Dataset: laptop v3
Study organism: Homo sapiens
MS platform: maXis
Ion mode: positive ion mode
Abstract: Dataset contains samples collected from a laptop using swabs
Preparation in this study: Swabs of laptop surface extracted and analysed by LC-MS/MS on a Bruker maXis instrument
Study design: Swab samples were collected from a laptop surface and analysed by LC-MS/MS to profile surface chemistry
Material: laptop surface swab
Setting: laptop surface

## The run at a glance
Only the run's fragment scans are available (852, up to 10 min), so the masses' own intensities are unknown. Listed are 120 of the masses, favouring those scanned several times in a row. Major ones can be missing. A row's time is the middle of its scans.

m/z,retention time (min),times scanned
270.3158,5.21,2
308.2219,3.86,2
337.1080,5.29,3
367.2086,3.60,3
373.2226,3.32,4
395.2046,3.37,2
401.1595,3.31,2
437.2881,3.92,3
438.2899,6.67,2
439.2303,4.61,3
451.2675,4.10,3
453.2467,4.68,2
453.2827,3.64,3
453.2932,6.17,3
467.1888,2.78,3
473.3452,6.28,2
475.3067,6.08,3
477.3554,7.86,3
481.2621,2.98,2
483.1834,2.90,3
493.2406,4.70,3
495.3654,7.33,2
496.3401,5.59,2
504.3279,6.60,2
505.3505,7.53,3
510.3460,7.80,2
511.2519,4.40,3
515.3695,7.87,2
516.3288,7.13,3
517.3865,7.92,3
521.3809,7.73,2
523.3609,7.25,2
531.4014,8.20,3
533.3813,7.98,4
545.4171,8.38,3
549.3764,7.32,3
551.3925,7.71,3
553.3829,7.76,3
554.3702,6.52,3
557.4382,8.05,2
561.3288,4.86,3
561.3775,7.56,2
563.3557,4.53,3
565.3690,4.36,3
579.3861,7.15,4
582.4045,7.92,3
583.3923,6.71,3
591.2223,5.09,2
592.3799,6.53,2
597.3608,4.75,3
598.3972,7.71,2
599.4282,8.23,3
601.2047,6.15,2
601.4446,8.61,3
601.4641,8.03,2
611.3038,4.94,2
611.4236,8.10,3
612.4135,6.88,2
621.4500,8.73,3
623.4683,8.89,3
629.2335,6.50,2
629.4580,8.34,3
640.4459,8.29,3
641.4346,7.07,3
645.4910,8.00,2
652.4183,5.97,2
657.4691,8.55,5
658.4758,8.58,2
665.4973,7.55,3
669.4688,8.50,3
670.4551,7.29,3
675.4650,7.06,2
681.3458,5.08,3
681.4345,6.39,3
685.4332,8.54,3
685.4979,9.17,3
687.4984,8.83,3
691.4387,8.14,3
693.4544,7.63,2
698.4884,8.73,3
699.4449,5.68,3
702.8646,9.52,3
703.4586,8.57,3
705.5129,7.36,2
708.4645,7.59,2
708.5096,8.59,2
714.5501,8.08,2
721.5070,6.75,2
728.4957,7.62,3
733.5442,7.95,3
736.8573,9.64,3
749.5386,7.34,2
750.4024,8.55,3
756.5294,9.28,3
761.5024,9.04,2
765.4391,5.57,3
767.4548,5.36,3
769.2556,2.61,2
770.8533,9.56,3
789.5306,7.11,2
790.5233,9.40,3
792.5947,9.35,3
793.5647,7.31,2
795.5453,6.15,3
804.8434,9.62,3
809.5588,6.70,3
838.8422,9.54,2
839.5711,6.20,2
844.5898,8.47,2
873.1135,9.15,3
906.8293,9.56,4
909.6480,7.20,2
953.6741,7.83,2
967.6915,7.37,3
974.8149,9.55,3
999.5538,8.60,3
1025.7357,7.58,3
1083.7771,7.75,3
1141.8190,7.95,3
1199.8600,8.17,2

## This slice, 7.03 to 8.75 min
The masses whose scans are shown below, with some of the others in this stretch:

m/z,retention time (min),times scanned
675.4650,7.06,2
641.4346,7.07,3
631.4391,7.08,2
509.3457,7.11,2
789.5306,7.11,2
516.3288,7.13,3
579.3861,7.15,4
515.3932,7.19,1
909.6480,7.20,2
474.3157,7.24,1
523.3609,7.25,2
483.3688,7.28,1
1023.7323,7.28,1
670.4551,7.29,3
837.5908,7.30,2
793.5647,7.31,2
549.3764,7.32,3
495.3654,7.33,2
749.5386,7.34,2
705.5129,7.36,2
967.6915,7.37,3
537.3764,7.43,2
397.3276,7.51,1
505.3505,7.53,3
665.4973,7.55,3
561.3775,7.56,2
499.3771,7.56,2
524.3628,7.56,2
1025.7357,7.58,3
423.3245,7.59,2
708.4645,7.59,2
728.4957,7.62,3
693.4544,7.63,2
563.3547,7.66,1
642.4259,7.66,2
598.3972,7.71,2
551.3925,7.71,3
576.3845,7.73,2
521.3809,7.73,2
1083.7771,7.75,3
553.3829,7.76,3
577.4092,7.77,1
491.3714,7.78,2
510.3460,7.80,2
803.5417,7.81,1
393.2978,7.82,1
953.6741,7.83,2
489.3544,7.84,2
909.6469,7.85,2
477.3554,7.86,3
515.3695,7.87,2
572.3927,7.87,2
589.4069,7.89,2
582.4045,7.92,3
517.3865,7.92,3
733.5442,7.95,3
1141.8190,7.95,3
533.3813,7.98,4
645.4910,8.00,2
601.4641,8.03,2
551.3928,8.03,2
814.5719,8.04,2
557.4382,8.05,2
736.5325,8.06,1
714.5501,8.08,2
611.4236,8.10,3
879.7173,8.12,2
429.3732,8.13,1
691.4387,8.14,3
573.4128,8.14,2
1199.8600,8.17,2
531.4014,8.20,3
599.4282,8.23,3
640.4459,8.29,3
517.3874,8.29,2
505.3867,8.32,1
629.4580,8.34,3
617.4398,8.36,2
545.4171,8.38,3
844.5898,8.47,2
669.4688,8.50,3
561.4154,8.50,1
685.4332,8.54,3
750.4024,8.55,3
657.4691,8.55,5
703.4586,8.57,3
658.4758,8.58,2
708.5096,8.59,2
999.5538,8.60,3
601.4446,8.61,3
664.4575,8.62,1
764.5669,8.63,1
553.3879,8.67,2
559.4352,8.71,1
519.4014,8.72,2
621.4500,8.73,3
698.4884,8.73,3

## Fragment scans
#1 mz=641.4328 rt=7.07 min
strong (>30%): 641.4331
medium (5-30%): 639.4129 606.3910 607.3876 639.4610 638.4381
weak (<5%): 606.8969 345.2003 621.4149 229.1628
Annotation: Unknown.

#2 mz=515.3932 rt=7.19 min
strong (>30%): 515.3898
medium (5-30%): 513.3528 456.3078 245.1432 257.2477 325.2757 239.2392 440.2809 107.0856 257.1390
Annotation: Low-mass fragments fit 107.0856 C8H11+.

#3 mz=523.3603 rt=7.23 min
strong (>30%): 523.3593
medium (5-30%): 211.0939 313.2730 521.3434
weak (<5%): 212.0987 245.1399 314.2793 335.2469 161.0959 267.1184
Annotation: Tentative composition C28H52NaO7+. Confidence 0.60.

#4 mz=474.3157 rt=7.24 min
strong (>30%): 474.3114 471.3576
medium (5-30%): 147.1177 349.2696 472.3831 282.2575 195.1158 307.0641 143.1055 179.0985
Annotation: Low-mass fragments fit 147.1177 C11H15+.

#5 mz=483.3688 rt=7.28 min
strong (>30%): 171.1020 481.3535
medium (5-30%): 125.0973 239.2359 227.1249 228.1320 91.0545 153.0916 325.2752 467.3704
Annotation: Low-mass fragments fit 171.1020 C9H15O3+, 91.0545 C7H7+. Possible markers: 91.0545 (benzyl or tropylium). Candidate ion formulas, none certain: C28H51O6+ 0.49.

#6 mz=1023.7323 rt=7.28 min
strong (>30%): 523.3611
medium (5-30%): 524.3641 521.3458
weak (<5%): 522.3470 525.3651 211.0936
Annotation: Tentative composition C56H104NaO14+. Some main peaks are unassigned, so the spectrum may be mixed.

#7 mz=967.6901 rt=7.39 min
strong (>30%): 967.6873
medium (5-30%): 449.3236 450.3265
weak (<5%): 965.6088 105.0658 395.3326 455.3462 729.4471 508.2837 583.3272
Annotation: Low-mass fragments fit 105.0658 C3H9N2O2+.

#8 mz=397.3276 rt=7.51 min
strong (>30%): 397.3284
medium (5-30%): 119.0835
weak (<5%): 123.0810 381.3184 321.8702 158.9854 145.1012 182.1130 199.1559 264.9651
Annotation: Low-mass fragments fit 145.1012 C11H13+, 123.0810 C8H11O+.

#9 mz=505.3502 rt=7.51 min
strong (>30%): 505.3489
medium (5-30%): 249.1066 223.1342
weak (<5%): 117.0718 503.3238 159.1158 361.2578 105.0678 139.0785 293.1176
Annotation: Tentative composition C30H49O6+. This scan alone may not settle the call.

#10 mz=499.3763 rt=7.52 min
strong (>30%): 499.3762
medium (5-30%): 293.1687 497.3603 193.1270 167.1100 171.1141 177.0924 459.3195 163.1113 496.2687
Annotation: Tentative composition C30H52NaO4+. This scan alone may not settle the call.

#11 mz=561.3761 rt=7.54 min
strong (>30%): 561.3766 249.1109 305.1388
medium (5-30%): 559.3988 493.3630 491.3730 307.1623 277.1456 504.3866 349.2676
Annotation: Not annotated.

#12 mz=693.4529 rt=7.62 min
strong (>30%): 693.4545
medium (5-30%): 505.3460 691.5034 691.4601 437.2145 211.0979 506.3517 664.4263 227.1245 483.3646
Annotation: Tentative composition C37H66NaO10+. This scan alone may not settle the call.

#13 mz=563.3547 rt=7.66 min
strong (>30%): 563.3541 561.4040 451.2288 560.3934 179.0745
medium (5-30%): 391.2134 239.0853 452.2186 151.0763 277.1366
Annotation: Low-mass fragments fit 151.0763 C9H11O2+.

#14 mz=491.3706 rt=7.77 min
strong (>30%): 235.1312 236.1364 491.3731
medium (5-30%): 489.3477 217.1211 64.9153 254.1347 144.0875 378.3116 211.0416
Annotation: Composition C30H51O5+; not identified further. This scan alone may not settle the call.

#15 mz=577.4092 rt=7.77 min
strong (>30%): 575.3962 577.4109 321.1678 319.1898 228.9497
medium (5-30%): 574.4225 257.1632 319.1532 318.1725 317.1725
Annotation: Not annotated.

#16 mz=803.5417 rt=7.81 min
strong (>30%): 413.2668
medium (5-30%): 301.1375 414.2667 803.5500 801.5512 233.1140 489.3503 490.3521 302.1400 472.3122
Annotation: Composition C48H76NaO8+; not identified further. Confidence 0.91.

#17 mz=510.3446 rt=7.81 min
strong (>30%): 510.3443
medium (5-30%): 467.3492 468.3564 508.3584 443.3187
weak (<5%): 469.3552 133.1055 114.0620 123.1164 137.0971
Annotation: Low-mass fragments fit 137.0971 C9H13O+, 123.1164 C9H15+.

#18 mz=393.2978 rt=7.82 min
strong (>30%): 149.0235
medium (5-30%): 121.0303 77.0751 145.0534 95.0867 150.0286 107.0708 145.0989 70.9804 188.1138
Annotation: Tentative composition C22H42NaO4+. Another ion of the same compound would help confirm this.

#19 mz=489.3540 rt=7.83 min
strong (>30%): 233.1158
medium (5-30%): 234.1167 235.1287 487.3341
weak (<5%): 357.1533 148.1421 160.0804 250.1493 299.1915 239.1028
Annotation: Tentative composition C30H49O5+. This scan alone may not settle the call. Confidence 0.79.

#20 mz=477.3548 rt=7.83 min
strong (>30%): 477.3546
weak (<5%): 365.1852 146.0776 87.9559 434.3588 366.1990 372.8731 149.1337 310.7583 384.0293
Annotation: Tentative composition C29H49O5+. This scan alone may not settle the call.

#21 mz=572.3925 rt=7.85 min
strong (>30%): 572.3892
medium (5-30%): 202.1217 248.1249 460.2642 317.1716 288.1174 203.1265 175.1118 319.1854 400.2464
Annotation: Unknown.

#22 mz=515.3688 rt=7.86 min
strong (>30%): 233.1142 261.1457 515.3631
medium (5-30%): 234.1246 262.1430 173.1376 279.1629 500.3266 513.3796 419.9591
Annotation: Unassigned.

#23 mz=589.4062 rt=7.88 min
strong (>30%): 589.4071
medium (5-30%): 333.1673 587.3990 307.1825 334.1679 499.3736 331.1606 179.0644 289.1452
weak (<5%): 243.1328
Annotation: Tentative composition C35H57O7+. This scan alone may not settle the call.

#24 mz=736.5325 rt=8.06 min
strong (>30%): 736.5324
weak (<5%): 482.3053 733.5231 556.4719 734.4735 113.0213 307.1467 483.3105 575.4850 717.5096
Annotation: Neutral losses: C6H12O6 to 556.4719. Tentative composition C40H75NNaO9+. Another ion of the same compound would help confirm this.

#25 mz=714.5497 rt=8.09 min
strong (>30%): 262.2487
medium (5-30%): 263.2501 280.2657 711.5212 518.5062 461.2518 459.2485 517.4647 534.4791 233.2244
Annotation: Tentative composition C40H76NO9+. This scan alone may not settle the call. Some main peaks are unassigned, so the spectrum may be mixed.

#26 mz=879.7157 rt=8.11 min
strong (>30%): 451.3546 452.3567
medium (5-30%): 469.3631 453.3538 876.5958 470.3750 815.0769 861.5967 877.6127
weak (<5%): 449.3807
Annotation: Tentative composition C58H96NaO4+. Confidence 0.88. Class: Steroids and steroid derivatives.

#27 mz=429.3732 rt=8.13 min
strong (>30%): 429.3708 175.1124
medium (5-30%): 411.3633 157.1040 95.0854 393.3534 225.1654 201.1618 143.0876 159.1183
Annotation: Neutral losses: H2O to 411.3633, 2 H2O to 393.3534. Tentative composition C29H49O2+. This scan alone may not settle the call.

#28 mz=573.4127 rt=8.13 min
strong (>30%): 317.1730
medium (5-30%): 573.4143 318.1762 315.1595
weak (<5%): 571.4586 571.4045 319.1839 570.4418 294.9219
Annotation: C33H58NaO6+; most likely C33H58O6 as [M+Na]+. No structure assigned. Confidence 0.87.

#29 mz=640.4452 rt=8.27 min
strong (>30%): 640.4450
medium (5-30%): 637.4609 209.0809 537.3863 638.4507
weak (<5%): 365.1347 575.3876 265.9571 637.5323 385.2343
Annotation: Tentative composition C37H64NNaO4P+. This scan alone may not settle the call.

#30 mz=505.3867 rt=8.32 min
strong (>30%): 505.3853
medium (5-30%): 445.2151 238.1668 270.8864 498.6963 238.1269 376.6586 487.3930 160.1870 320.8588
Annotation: Tentative composition C31H53O5+. This scan alone may not settle the call.

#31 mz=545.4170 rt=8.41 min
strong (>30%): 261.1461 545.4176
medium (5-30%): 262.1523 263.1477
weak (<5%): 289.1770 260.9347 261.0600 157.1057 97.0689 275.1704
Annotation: Tentative composition C32H58NaO5+. Confidence 0.80.

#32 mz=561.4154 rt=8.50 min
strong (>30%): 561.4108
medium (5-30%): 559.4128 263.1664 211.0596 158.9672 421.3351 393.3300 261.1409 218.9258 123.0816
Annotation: Tentative composition C34H57O6+. This scan alone may not settle the call.

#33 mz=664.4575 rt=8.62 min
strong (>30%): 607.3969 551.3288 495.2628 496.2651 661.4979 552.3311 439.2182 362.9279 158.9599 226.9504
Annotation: Tentative composition C42H64O4P+. The selected precursor is its M+1 isotope peak.

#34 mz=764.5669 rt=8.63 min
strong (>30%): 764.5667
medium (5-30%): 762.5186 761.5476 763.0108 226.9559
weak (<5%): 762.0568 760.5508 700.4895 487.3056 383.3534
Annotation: Tentative composition C42H79NNaO9+. Another ion of the same compound would help confirm this.

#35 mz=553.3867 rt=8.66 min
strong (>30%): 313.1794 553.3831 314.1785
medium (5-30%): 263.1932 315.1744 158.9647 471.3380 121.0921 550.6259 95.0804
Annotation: [M+Na]+ of C33H54O5; a weak lead is vitamin e succinate, Cc1c(C)c2c(c(C)c1OC(=O)CCC(=O)O)CCC(C)(CCCC(C)CCCC(C)CCCC(C)C)O2 or something close to it. Confidence 0.57. Class: Prenol lipids. This scan alone may not settle the call.

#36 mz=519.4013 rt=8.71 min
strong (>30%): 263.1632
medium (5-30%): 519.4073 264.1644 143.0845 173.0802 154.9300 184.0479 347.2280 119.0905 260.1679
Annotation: Tentative composition C32H55O5+. This scan alone may not settle the call. Confidence 0.78.

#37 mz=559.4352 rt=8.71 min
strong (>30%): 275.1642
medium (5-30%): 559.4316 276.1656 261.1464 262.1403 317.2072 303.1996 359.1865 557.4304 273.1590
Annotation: Tentative composition C35H59O5+. This scan alone may not settle the call.

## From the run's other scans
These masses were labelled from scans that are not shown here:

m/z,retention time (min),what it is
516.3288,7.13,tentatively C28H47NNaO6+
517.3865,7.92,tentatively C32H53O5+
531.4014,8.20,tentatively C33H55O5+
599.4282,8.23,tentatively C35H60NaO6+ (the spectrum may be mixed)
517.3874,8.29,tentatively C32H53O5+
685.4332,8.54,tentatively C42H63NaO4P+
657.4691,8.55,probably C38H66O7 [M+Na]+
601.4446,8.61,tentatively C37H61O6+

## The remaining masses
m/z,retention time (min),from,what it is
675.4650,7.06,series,"likely an ethoxylated polymer, in a series with steps of C2H4O"
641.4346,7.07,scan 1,unknown
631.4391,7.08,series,"likely an ethoxylated polymer, in a series with steps of C2H4O"
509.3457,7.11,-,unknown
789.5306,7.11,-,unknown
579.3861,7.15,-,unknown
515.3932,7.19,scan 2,unknown
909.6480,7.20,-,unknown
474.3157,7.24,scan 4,unknown
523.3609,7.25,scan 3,tentatively C28H52NaO7+
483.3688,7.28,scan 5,unknown
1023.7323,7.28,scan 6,tentatively C56H104NaO14+ (the spectrum may be mixed)
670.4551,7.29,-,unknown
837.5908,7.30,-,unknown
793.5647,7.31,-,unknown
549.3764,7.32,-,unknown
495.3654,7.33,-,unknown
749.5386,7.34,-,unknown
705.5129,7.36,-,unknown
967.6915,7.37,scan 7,unknown
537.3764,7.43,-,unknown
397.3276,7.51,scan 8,unknown
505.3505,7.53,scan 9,tentatively C30H49O6+
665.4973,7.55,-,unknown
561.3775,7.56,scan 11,unknown
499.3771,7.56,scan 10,tentatively C30H52NaO4+
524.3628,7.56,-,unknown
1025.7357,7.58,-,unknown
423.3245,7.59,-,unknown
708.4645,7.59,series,"likely an ethoxylated polymer, in a series with steps of C2H4O"
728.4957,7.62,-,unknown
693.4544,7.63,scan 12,tentatively C37H66NaO10+
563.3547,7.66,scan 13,unknown
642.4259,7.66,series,"likely an ethoxylated polymer, in a series with steps of C2H4O"
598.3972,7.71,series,"likely an ethoxylated polymer, in a series with steps of C2H4O"
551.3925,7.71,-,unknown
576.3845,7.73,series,"likely an ethoxylated polymer, in a series with steps of C2H4O"
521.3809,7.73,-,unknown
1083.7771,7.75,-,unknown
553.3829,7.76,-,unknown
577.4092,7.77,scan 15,unknown
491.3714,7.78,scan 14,probably C30H51O5+
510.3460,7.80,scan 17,unknown
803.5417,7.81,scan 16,C48H76NaO8+
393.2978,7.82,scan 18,tentatively C22H42NaO4+
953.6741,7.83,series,"likely an ethoxylated polymer, in a series with steps of C2H4O"
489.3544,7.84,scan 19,tentatively C30H49O5+
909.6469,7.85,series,"likely an ethoxylated polymer, in a series with steps of C2H4O"
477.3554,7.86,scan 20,tentatively C29H49O5+
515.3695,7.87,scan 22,unknown
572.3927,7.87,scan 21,unknown
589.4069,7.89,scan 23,tentatively C35H57O7+
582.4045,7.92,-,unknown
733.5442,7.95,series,"likely an ethoxylated polymer, in a series with steps of C2H4O"
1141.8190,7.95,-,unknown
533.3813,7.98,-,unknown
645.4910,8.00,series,"likely an ethoxylated polymer, in a series with steps of C2H4O"
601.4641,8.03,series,"likely an ethoxylated polymer, in a series with steps of C2H4O"
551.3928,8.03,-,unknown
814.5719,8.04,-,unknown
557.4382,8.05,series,"likely an ethoxylated polymer, in a series with steps of C2H4O"
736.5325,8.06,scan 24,tentatively C40H75NNaO9+
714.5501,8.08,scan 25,tentatively C40H76NO9+ (the spectrum may be mixed)
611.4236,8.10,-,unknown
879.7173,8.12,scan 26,tentatively C58H96NaO4+
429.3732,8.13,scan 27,tentatively C29H49O2+
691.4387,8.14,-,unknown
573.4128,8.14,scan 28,probably C33H58O6 [M+Na]+
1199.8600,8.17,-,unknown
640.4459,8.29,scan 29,tentatively C37H64NNaO4P+
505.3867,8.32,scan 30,tentatively C31H53O5+
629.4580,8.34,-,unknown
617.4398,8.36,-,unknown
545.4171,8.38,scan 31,tentatively C32H58NaO5+
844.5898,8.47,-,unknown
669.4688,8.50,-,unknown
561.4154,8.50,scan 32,tentatively C34H57O6+
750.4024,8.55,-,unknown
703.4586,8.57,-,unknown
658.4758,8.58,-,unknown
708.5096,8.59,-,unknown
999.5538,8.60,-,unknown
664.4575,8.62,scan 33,perhaps an isotope peak of C42H64O4P+
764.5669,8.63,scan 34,tentatively C42H79NNaO9+
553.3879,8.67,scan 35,"tentatively vitamin e succinate or an isomer, C33H54O5 [M+Na]+"
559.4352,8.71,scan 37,tentatively C35H59O5+
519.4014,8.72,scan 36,tentatively C32H55O5+
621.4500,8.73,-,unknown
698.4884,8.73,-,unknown